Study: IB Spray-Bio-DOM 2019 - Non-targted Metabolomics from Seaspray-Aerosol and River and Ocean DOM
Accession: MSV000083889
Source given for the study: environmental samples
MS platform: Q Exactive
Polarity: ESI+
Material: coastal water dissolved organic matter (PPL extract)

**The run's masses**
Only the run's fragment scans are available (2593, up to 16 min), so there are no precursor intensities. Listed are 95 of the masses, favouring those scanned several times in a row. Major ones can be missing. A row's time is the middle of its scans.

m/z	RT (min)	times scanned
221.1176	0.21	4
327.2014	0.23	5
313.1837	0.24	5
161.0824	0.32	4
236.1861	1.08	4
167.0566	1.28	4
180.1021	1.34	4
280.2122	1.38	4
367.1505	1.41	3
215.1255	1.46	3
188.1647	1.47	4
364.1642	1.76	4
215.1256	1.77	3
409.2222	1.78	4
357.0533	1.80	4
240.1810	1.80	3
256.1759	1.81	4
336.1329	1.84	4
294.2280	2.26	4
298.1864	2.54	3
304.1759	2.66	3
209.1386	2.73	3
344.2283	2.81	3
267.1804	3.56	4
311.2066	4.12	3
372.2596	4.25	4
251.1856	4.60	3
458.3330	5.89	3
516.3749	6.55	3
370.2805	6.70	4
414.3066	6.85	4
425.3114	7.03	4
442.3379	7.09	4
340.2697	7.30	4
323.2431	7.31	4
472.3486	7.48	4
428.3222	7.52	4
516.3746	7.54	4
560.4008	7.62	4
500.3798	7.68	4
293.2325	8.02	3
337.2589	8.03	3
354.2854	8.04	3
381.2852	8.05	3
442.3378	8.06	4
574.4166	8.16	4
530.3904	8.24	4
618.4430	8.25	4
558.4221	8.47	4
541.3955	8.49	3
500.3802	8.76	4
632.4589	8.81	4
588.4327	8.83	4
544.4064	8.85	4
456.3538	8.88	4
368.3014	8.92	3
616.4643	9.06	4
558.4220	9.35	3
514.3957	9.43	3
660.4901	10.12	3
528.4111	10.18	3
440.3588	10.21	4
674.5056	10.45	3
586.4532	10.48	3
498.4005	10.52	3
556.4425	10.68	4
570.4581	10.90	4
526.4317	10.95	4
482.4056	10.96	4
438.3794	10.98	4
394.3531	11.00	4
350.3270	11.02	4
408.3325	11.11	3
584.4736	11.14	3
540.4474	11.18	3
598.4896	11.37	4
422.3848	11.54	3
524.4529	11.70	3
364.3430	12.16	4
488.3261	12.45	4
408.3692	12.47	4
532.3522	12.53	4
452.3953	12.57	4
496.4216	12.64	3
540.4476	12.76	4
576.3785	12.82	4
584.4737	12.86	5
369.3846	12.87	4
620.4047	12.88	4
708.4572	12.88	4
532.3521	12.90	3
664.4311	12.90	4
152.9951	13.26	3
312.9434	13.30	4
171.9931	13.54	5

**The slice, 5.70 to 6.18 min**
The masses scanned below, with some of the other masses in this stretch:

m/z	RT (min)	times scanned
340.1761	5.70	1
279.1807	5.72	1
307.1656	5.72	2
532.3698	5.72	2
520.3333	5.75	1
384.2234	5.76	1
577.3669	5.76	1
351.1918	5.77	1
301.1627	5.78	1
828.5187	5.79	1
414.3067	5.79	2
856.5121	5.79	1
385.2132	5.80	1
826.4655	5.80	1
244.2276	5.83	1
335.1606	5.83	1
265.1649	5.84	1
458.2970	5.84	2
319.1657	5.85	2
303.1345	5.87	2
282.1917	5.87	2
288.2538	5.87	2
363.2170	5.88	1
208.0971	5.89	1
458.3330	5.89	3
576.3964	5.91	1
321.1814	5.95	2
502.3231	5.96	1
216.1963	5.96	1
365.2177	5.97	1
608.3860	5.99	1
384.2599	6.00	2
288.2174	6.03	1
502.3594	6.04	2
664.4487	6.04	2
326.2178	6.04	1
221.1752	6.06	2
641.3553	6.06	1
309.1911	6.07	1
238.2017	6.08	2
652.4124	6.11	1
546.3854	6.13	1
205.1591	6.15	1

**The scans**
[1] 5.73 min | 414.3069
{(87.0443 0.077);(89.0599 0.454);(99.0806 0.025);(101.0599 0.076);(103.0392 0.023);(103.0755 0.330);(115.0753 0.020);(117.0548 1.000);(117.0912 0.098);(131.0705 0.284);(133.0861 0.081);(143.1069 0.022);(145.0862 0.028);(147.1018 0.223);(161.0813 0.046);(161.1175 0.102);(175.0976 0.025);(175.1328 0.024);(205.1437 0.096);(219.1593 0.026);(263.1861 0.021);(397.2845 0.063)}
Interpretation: Likely formula C19H40O8 ([M+NH4]+, ion C19H44NO8+).
Annotated peaks:
87.0443 C4H7O2+
89.0599 C4H9O2+
101.0599 C5H9O2+
103.0755 C5H11O2+
117.0548 C5H9O3+
117.0912 C6H13O2+
131.0705 C6H11O3+
147.1018 C7H15O3+
161.0813 C7H13O4+
161.1175 C8H17O3+
205.1437 C10H21O4+

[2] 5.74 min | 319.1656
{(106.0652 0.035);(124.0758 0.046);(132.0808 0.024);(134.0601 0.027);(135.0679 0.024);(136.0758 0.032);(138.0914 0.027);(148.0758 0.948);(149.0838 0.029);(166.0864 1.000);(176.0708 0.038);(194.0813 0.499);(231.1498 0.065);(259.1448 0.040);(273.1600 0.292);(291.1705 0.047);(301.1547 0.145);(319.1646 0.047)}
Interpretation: Likely formula C17H22N2O4 ([M+H]+, ion C17H23N2O4+).
Annotated peaks:
124.0758 C7H10NO+ loss of C10H13NO3
148.0758 C9H10NO+ loss of C8H13NO3
166.0864 C9H12NO2+ loss of C8H11NO2
194.0813 C10H12NO3+ loss of C7H11NO
231.1498 C14H19N2O+ loss of C3H4O3
273.1600 C16H21N2O2+ loss of CH2O2
291.1705 C16H23N2O3+ loss of CO
301.1547 C17H21N2O3+ loss of H2O
319.1646 C17H23N2O4+ precursor

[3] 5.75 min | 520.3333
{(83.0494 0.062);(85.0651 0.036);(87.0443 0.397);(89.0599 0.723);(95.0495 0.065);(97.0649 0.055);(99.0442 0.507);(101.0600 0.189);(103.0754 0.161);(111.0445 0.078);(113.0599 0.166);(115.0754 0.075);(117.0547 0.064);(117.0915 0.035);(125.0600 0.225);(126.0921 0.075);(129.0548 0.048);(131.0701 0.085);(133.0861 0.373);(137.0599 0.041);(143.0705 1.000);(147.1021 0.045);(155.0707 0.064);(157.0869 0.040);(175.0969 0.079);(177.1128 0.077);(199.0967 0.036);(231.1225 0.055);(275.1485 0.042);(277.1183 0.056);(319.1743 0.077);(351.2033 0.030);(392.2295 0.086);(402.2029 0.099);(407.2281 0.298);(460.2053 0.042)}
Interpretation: Likely formula C22H46O12 ([M+NH4]+, ion C22H50NO12+).
Annotated peaks:
83.0494 C5H7O+
87.0443 C4H7O2+
89.0599 C4H9O2+
95.0495 C6H7O+
97.0649 C6H9O+
99.0442 C5H7O2+
101.0600 C5H9O2+
103.0754 C5H11O2+
111.0445 C6H7O2+
113.0599 C6H9O2+
115.0754 C6H11O2+
117.0547 C5H9O3+
125.0600 C7H9O2+
129.0548 C6H9O3+
131.0701 C6H11O3+
137.0599 C8H9O2+
143.0705 C7H11O3+
147.1021 C7H15O3+
155.0707 C8H11O3+
175.0969 C8H15O4+
177.1128 C8H17O4+
231.1225 C11H19O5+
275.1485 C13H23O6+
407.2281 C19H35O9+
Possible structures for C22H46O12 [M+NH4]+ (probability):
undecaethylene glycol, OCCOCCOCCOCCOCCOCCOCCOCCOCCOCCOCCO 10%
not listed 90%

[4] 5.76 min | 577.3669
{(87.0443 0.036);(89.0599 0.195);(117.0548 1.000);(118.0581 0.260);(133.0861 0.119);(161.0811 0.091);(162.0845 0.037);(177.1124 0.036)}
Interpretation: Small ions: 161.0811 C7H13O4+, 117.0548 C5H9O3+, 89.0599 C4H9O2+. Often a marker: 89.0599 (polyethylene glycol unit); isomers are possible. No formula scored well. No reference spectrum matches.

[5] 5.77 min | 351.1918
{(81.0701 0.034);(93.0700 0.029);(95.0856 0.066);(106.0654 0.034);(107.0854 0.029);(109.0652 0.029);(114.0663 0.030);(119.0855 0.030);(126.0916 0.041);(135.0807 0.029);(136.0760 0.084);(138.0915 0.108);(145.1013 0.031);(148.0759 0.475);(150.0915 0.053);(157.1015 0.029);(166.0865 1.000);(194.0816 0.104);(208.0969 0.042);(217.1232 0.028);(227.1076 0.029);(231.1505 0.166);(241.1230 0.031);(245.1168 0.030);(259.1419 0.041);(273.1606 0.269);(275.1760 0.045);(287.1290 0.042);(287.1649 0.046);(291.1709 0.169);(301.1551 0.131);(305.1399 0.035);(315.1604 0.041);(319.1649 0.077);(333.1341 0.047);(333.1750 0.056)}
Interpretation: Ion formula probably C18H27N2O5+.
Annotated peaks:
95.0856 C7H11+
126.0916 C7H12NO+
136.0760 C8H10NO+
138.0915 C8H12NO+
148.0759 C9H10NO+
150.0915 C9H12NO+
166.0865 C9H12NO2+ loss of C9H15NO3
194.0816 C10H12NO3+ loss of C8H15NO2
208.0969 C11H14NO3+ loss of C7H13NO2
273.1606 C16H21N2O2+ loss of C2H6O3
275.1760 C16H23N2O2+ loss of C2H4O3
287.1290 C17H19O4+
291.1709 C16H23N2O3+ loss of C2H4O2
301.1551 C17H21N2O3+
319.1649 C17H23N2O4+ loss of CH4O

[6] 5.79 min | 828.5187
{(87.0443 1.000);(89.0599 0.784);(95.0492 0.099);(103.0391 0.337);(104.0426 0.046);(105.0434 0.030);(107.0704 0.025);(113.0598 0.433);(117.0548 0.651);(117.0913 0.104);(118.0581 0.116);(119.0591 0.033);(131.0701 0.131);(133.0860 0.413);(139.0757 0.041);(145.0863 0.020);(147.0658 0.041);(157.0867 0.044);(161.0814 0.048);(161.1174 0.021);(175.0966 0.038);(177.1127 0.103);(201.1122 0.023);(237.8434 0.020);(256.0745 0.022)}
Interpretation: Ion formula probably C36H78NO19+. This spectrum alone may not be enough to confirm it.
Annotated peaks:
87.0443 C4H7O2+
89.0599 C4H9O2+
95.0492 C6H7O+
103.0391 C4H7O3+
113.0598 C6H9O2+
117.0548 C5H9O3+
117.0913 C6H13O2+
131.0701 C6H11O3+
139.0757 C8H11O2+
147.0658 C6H11O4+
157.0867 C8H13O3+
161.0814 C7H13O4+
177.1127 C8H17O4+

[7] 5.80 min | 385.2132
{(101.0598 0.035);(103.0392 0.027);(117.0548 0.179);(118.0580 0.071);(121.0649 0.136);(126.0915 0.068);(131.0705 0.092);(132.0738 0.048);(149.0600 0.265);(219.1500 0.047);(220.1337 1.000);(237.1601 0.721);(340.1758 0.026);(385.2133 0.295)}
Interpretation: Composition C22H29N2O4+; not identified further.
Annotated peaks:
117.0548 C5H9O3+
121.0649 C8H9O+
126.0915 C7H12NO+
131.0705 C6H11O3+
149.0600 C9H9O2+
219.1500 C13H19N2O+ loss of C9H10O3
220.1337 C13H18NO2+ loss of C9H11NO2
237.1601 C13H21N2O2+ loss of C9H8O2
385.2133 C22H29N2O4+ precursor

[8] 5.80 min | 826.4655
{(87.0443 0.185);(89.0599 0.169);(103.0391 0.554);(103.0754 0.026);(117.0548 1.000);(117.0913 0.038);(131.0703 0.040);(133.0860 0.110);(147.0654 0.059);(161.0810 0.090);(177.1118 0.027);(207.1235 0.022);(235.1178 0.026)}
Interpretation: [M+NH4]+ of C35H68O20; best candidate, uncertain: COC(=O)COCCOCCOCCOCCOCCOCCOCCOCCOCCOCCOCCOCCOCCOCCOCCOCC(=O)O.
Annotated peaks:
87.0443 C4H7O2+
89.0599 C4H9O2+
103.0391 C4H7O3+
117.0548 C5H9O3+
131.0703 C6H11O3+
147.0654 C6H11O4+
161.0810 C7H13O4+
Possible structures for C35H68O20 [M+NH4]+ (probability):
COC(=O)COCCOCCOCCOCCOCCOCCOCCOCCOCCOCCOCCOCCOCCOCCOCCOCC(=O)O 52%
not listed 48%

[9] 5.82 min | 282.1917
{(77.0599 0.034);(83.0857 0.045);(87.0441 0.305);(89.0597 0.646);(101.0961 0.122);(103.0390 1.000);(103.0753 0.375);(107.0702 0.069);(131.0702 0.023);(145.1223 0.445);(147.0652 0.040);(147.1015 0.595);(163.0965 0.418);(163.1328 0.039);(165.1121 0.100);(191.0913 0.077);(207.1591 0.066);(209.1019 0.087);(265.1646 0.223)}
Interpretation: [M+NH4]+ of C12H24O6; best candidate, uncertain: 2-[2-[2-(2-butoxyethoxy)ethoxy]ethoxy]acetic acid, CCCCOCCOCCOCCOCC(=O)O. Class: Carboxylic acids and derivatives.
Annotated peaks:
83.0857 C6H11+
87.0441 C4H7O2+
89.0597 C4H9O2+ loss of C8H19NO4
101.0961 C6H13O+ loss of C6H15NO5
103.0390 C4H7O3+
103.0753 C5H11O2+ loss of C7H17NO4
107.0702 C4H11O3+ loss of C8H17NO3
145.1223 C8H17O2+ loss of C4H11NO4
147.1015 C7H15O3+ loss of C5H13NO3
163.0965 C7H15O4+ loss of C5H13NO2
165.1121 C7H17O4+ loss of C5H11NO2
207.1591 C10H23O4+ loss of C2H5NO2
209.1019 C8H17O6+ loss of C4H11N
265.1646 C12H25O6+ loss of NH3
Possible structures for C12H24O6 [M+NH4]+ (probability):
2-[2-[2-(2-butoxyethoxy)ethoxy]ethoxy]acetic acid, CCCCOCCOCCOCCOCC(=O)O 52%
not listed 48%

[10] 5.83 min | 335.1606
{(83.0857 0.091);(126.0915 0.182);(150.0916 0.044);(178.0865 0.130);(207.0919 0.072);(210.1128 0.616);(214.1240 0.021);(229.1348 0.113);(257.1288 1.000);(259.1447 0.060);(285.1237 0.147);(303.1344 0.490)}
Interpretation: Likely formula C17H22N2O5 ([M+H]+, ion C17H23N2O5+).
Annotated peaks:
83.0857 C6H11+
126.0915 C7H12NO+
150.0916 C9H12NO+ loss of C8H11NO4
178.0865 C10H12NO2+ loss of C7H11NO3
207.0919 C14H11N2+
210.1128 C11H16NO3+ loss of C6H7NO2
229.1348 C14H17N2O+ loss of C3H6O4
257.1288 C15H17N2O2+ loss of C2H6O3
259.1447 C15H19N2O2+ loss of C2H4O3
285.1237 C16H17N2O3+
303.1344 C16H19N2O4+ loss of CH4O

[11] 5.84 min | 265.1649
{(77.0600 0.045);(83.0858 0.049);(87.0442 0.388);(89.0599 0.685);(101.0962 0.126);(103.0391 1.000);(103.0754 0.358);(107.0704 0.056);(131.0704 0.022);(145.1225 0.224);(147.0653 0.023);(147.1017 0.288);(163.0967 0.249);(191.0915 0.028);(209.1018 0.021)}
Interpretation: Comes out with scan 9, and the two masses fit one molecule, C12H24O6, as [M+NH4]+ there and [M+H]+ here. The ion is then C12H25O6+.
Annotated peaks:
77.0600 C3H9O2+ loss of C9H16O4
83.0858 C6H11+ loss of C6H14O6
87.0442 C4H7O2+ loss of C8H18O4
89.0599 C4H9O2+ loss of C8H16O4
101.0962 C6H13O+ loss of C6H12O5
103.0391 C4H7O3+ loss of C8H18O3
103.0754 C5H11O2+ loss of C7H14O4
107.0704 C4H11O3+ loss of C8H14O3
145.1225 C8H17O2+ loss of C4H8O4
147.1017 C7H15O3+ loss of C5H10O3
163.0967 C7H15O4+ loss of C5H10O2

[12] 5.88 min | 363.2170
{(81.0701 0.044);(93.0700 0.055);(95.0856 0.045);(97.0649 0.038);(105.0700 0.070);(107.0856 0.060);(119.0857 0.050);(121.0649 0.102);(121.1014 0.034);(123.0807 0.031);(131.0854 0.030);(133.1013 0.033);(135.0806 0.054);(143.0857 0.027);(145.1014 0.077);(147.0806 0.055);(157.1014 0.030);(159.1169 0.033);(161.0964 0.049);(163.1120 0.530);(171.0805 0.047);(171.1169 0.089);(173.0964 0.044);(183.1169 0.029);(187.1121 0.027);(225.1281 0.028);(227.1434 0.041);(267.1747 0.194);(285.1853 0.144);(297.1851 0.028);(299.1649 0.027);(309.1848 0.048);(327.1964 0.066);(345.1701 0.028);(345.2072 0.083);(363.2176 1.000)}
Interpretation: Likely formula C21H30O5 ([M+H]+, ion C21H31O5+). Class: Steroids and steroid derivatives.
Annotated peaks:
81.0701 C6H9+
93.0700 C7H9+
95.0856 C7H11+
97.0649 C6H9O+
105.0700 C8H9+
107.0856 C8H11+
119.0857 C9H11+
121.0649 C8H9O+
121.1014 C9H13+
123.0807 C8H11O+
131.0854 C10H11+
135.0806 C9H11O+
143.0857 C11H11+
145.1014 C11H13+
147.0806 C10H11O+
157.1014 C12H13+
159.1169 C12H15+
161.0964 C11H13O+
163.1120 C11H15O+
171.0805 C12H11O+ loss of C9H20O4
171.1169 C13H15+ loss of C8H16O5
173.0964 C12H13O+ loss of C9H18O4
183.1169 C14H15+ loss of C7H16O5
187.1121 C13H15O+ loss of C8H16O4
227.1434 C16H19O+ loss of C5H12O4
267.1747 C19H23O+
285.1853 C19H25O2+ loss of C2H6O3
297.1851 C20H25O2+
299.1649 C19H23O3+
309.1848 C21H25O2+ loss of 3 H2O
327.1964 C21H27O3+ loss of 2 H2O
345.2072 C21H29O4+ loss of H2O
363.2176 C21H31O5+ precursor
Possible structures for C21H30O5 [M+H]+ (probability):
CC12CCC(=O)C=C1CCC1C2C(=O)CC2(C)C1CCC2(O)C(O)CO 16%
CC(=O)C1C(O)C(O)C2C3CCC4=CC(=O)CCC4(C)C3C(O)CC12C 3%
CC12CCC(=O)C=C1CCC1C2C(=O)CC2(C)C(C(O)CO)CCC12O 3%
not listed 78%

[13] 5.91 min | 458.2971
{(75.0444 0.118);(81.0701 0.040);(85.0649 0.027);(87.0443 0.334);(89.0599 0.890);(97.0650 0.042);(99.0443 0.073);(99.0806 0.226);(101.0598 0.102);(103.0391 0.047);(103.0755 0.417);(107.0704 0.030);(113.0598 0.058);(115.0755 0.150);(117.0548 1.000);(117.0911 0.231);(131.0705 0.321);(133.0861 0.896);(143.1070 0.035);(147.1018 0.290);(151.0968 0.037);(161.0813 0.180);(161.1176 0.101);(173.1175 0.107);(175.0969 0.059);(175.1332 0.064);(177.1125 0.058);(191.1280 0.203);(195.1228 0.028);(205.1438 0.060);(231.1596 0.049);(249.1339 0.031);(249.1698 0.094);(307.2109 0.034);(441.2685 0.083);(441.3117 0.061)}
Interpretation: Likely formula C20H40O10 ([M+NH4]+, ion C20H44NO10+).
Annotated peaks:
75.0444 C3H7O2+
81.0701 C6H9+
87.0443 C4H7O2+
89.0599 C4H9O2+
97.0650 C6H9O+
99.0443 C5H7O2+
99.0806 C6H11O+
101.0598 C5H9O2+
103.0391 C4H7O3+
103.0755 C5H11O2+
113.0598 C6H9O2+
115.0755 C6H11O2+
117.0548 C5H9O3+
117.0911 C6H13O2+
131.0705 C6H11O3+
147.1018 C7H15O3+
161.0813 C7H13O4+
161.1176 C8H17O3+
173.1175 C9H17O3+
175.0969 C8H15O4+
175.1332 C9H19O3+
177.1125 C8H17O4+
191.1280 C9H19O4+
205.1438 C10H21O4+
231.1596 C12H23O4+
249.1698 C12H25O5+

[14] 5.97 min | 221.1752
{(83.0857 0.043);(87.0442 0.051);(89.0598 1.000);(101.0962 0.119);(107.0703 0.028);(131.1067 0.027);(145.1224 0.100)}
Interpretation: [M+H]+ of C11H24O4; best candidate, uncertain: 1-[2-(2-butoxyethoxy)ethoxy]propan-2-ol, CCCCOCCOCCOCC(C)O.
Annotated peaks:
83.0857 C6H11+
87.0442 C4H7O2+
89.0598 C4H9O2+ loss of C7H16O2
101.0962 C6H13O+ loss of C5H12O3
145.1224 C8H17O2+ loss of C3H8O2
Possible structures for C11H24O4 [M+H]+ (probability):
1-[2-(2-butoxyethoxy)ethoxy]propan-2-ol, CCCCOCCOCCOCC(C)O 62%
3-[2-(2-butoxyethoxy)ethoxy]propan-1-ol, CCCCOCCOCCOCCCO 13%
1-[2-(2-butoxyethoxy)ethoxy]propan-1-ol, CCCCOCCOCCOC(O)CC 8%
not listed 17%

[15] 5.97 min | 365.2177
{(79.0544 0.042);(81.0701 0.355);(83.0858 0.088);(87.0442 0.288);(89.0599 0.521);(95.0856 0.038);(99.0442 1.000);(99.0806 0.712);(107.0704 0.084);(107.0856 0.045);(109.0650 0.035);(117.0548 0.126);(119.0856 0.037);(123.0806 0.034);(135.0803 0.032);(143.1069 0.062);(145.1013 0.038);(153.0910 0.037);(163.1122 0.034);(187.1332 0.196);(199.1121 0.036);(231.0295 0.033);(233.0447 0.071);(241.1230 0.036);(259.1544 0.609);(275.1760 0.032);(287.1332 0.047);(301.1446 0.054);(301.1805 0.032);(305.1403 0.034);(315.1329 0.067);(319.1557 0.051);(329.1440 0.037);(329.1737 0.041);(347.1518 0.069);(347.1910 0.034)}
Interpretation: Likely formula C17H32O8 ([M+H]+, ion C17H33O8+).
Annotated peaks:
79.0544 C6H7+
81.0701 C6H9+
83.0858 C6H11+
87.0442 C4H7O2+
89.0599 C4H9O2+
99.0442 C5H7O2+
99.0806 C6H11O+
107.0704 C4H11O3+
107.0856 C8H11+
117.0548 C5H9O3+
143.1069 C8H15O2+
187.1332 C10H19O3+ loss of C7H14O5
259.1544 C13H23O5+ loss of C4H10O3

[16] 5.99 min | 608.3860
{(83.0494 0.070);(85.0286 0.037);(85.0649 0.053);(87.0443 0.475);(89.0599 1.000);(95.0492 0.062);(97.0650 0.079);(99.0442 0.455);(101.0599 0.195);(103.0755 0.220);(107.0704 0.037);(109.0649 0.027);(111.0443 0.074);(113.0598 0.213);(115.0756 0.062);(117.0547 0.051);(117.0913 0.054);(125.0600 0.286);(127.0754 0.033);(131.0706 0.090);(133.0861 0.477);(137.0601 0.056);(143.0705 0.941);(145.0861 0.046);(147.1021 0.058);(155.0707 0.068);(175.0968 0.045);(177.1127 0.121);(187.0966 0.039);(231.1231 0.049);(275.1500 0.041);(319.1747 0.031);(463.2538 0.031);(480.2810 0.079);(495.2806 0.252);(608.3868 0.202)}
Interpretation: [M+NH4]+ of C26H54O14; a weak lead is HO-PEG13-OH, OCCOCCOCCOCCOCCOCCOCCOCCOCCOCCOCCOCCOCCO or something close to it.
Annotated peaks:
83.0494 C5H7O+
85.0649 C5H9O+
87.0443 C4H7O2+
89.0599 C4H9O2+
95.0492 C6H7O+
97.0650 C6H9O+
99.0442 C5H7O2+
101.0599 C5H9O2+
103.0755 C5H11O2+
111.0443 C6H7O2+
113.0598 C6H9O2+
115.0756 C6H11O2+
117.0547 C5H9O3+
117.0913 C6H13O2+
125.0600 C7H9O2+
131.0706 C6H11O3+
137.0601 C8H9O2+
143.0705 C7H11O3+
145.0861 C7H13O3+
147.1021 C7H15O3+
155.0707 C8H11O3+
175.0968 C8H15O4+
177.1127 C8H17O4+
231.1231 C11H19O5+
275.1500 C13H23O6+
495.2806 C23H43O11+
608.3868 C26H58NO14+ precursor
Possible structures for C26H54O14 [M+NH4]+ (probability):
HO-PEG13-OH, OCCOCCOCCOCCOCCOCCOCCOCCOCCOCCOCCOCCOCCO 17%
not listed 83%

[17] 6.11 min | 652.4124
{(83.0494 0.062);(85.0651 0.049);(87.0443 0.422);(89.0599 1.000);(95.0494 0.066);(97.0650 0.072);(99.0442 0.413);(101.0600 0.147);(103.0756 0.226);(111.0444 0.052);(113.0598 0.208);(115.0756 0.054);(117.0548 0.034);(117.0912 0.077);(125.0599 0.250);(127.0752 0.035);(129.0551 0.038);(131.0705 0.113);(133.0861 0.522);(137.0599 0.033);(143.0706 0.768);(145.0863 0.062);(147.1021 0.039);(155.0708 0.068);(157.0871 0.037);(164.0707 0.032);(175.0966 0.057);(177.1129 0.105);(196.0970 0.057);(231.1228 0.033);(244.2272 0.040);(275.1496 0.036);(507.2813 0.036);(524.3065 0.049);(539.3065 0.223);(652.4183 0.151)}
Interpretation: [M+NH4]+ of C28H58O15; a weak lead is HO-PEG14-OH, OCCOCCOCCOCCOCCOCCOCCOCCOCCOCCOCCOCCOCCOCCO or something close to it.
Annotated peaks:
83.0494 C5H7O+
85.0651 C5H9O+
87.0443 C4H7O2+
89.0599 C4H9O2+
95.0494 C6H7O+
97.0650 C6H9O+
99.0442 C5H7O2+
101.0600 C5H9O2+
103.0756 C5H11O2+
111.0444 C6H7O2+
113.0598 C6H9O2+
115.0756 C6H11O2+
117.0912 C6H13O2+
125.0599 C7H9O2+
131.0705 C6H11O3+
143.0706 C7H11O3+
145.0863 C7H13O3+
155.0708 C8H11O3+
175.0966 C8H15O4+
177.1129 C8H17O4+
196.0970 C10H14NO3+
539.3065 C25H47O12+
652.4183 C28H62NO15+ precursor

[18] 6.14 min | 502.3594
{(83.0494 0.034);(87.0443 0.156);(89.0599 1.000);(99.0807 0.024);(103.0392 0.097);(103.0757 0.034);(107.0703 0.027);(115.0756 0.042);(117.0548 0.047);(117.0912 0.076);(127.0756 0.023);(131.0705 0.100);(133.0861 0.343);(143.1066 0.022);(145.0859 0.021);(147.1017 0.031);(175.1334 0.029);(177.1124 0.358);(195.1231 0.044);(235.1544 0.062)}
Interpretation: Likely formula C23H48O10 ([M+NH4]+, ion C23H52NO10+).
Annotated peaks:
87.0443 C4H7O2+
89.0599 C4H9O2+
103.0392 C4H7O3+
115.0756 C6H11O2+
117.0548 C5H9O3+
117.0912 C6H13O2+
131.0705 C6H11O3+
177.1124 C8H17O4+
195.1231 C8H19O5+
235.1544 C11H23O5+
Possible structures for C23H48O10 [M+NH4]+ (probability):
CC(CO)OCC(C)OCC(C)OCC(C)OCC(C)OCCOCCOCCOCCO (in silico) 9%
CC(O)COC(C)COC(C)COC(C)COC(C)COCCOCCOCCOCCO (in silico) 8%
not listed 83%

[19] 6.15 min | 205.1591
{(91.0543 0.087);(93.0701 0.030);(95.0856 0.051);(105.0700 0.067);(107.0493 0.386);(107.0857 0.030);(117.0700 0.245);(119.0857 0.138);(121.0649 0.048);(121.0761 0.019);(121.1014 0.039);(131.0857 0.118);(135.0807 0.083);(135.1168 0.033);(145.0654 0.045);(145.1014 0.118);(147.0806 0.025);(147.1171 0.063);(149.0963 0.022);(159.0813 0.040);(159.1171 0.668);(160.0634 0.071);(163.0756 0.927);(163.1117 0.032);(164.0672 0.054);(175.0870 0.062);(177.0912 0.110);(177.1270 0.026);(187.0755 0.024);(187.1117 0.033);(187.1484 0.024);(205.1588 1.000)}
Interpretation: Composition C14H21O+; not identified further.
Annotated peaks:
91.0543 C7H7+ loss of C7H14O
95.0856 C7H11+ loss of C7H10O
105.0700 C8H9+ loss of C6H12O
107.0493 C7H7O+ loss of C7H14
117.0700 C9H9+ loss of C5H12O
119.0857 C9H11+ loss of C5H10O
121.0649 C8H9O+ loss of C6H12
121.1014 C9H13+ loss of C5H8O
131.0857 C10H11+ loss of C4H10O
135.0807 C9H11O+ loss of C5H10
145.1014 C11H13+ loss of C3H8O
147.1171 C11H15+ loss of C3H6O
159.1171 C12H15+ loss of C2H6O
205.1588 C14H21O+ precursor

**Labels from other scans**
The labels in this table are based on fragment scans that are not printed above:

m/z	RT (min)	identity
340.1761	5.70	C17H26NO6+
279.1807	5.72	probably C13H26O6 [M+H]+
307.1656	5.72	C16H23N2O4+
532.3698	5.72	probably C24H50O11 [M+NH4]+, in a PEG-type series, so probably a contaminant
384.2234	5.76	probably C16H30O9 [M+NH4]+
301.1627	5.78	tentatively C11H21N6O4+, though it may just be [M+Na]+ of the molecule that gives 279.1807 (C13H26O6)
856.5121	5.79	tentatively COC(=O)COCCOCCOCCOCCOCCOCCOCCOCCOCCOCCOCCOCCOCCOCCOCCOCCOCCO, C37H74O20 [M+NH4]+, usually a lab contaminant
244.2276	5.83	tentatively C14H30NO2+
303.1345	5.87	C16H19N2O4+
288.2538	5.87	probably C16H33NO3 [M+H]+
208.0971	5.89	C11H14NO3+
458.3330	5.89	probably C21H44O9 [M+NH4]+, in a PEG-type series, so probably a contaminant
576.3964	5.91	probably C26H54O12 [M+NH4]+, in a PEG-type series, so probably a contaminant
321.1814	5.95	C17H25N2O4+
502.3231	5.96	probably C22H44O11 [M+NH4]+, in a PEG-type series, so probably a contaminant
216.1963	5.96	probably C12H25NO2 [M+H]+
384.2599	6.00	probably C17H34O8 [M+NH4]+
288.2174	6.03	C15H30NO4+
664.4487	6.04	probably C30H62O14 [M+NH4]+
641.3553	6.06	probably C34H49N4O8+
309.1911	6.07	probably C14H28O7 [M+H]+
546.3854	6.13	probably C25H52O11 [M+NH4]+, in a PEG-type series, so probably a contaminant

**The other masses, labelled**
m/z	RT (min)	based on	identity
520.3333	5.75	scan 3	probably C22H46O12 [M+NH4]+, in a PEG-type series, so probably a contaminant
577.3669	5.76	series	likely a PEG-type polymer or detergent, in a series 44.026 Da apart in neutral mass
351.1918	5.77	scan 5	tentatively C18H27N2O5+
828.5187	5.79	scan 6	tentatively C36H78NO19+, in a PEG-type series, so probably a contaminant
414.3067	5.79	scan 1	probably C19H40O8 [M+NH4]+, in a PEG-type series, so probably a contaminant
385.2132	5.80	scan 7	C22H29N2O4+
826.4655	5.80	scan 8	tentatively COC(=O)COCCOCCOCCOCCOCCOCCOCCOCCOCCOCCOCCOCCOCCOCCOCCOCC(=O)O, C35H68O20 [M+NH4]+, usually a lab contaminant
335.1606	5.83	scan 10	probably C17H22N2O5 [M+H]+
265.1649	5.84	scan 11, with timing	probably [M+H]+ of the molecule that gives 282.1917 (C12H24O6), usually a lab contaminant
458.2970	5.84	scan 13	probably C20H40O10 [M+NH4]+, in a PEG-type series, so probably a contaminant
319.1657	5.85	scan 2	probably C17H22N2O4 [M+H]+
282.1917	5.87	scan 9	tentatively 2-[2-[2-(2-butoxyethoxy)ethoxy]ethoxy]acetic acid, C12H24O6 [M+NH4]+, usually a lab contaminant
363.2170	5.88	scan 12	probably C21H30O5 [M+H]+
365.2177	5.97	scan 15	probably C17H32O8 [M+H]+
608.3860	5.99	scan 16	tentatively HO-PEG13-OH or an isomer, C26H54O14 [M+NH4]+, usually a lab contaminant
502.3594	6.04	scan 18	probably C23H48O10 [M+NH4]+, in a PEG-type series, so probably a contaminant
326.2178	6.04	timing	probably [M+NH4]+ of the molecule that gives 309.1911 (C14H28O7)
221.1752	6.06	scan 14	tentatively 1-[2-(2-butoxyethoxy)ethoxy]propan-2-ol, C11H24O4 [M+H]+
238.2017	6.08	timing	probably [M+NH4]+ of the molecule that gives 221.1752 (tentatively 1-[2-(2-butoxyethoxy)ethoxy]propan-2-ol)
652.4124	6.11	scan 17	tentatively HO-PEG14-OH or an isomer, C28H58O15 [M+NH4]+, usually a lab contaminant
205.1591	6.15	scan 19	C14H21O+

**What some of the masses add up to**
- At 5.87 min, 2 masses probably come from one molecule, tentatively 2-[2-[2-(2-butoxyethoxy)ethoxy]ethoxy]acetic acid (C12H24O6), usually a lab contaminant: 282.1917 [M+NH4]+ and 265.1649 [M+H]+.
- At 6.06 min, 2 masses probably come from one molecule, tentatively 1-[2-(2-butoxyethoxy)ethoxy]propan-2-ol (C11H24O4): 221.1752 [M+H]+ and 238.2017 [M+NH4]+.
- At 6.07 min, 2 masses probably come from one molecule, C14H28O7: 309.1911 [M+H]+ and 326.2178 [M+NH4]+.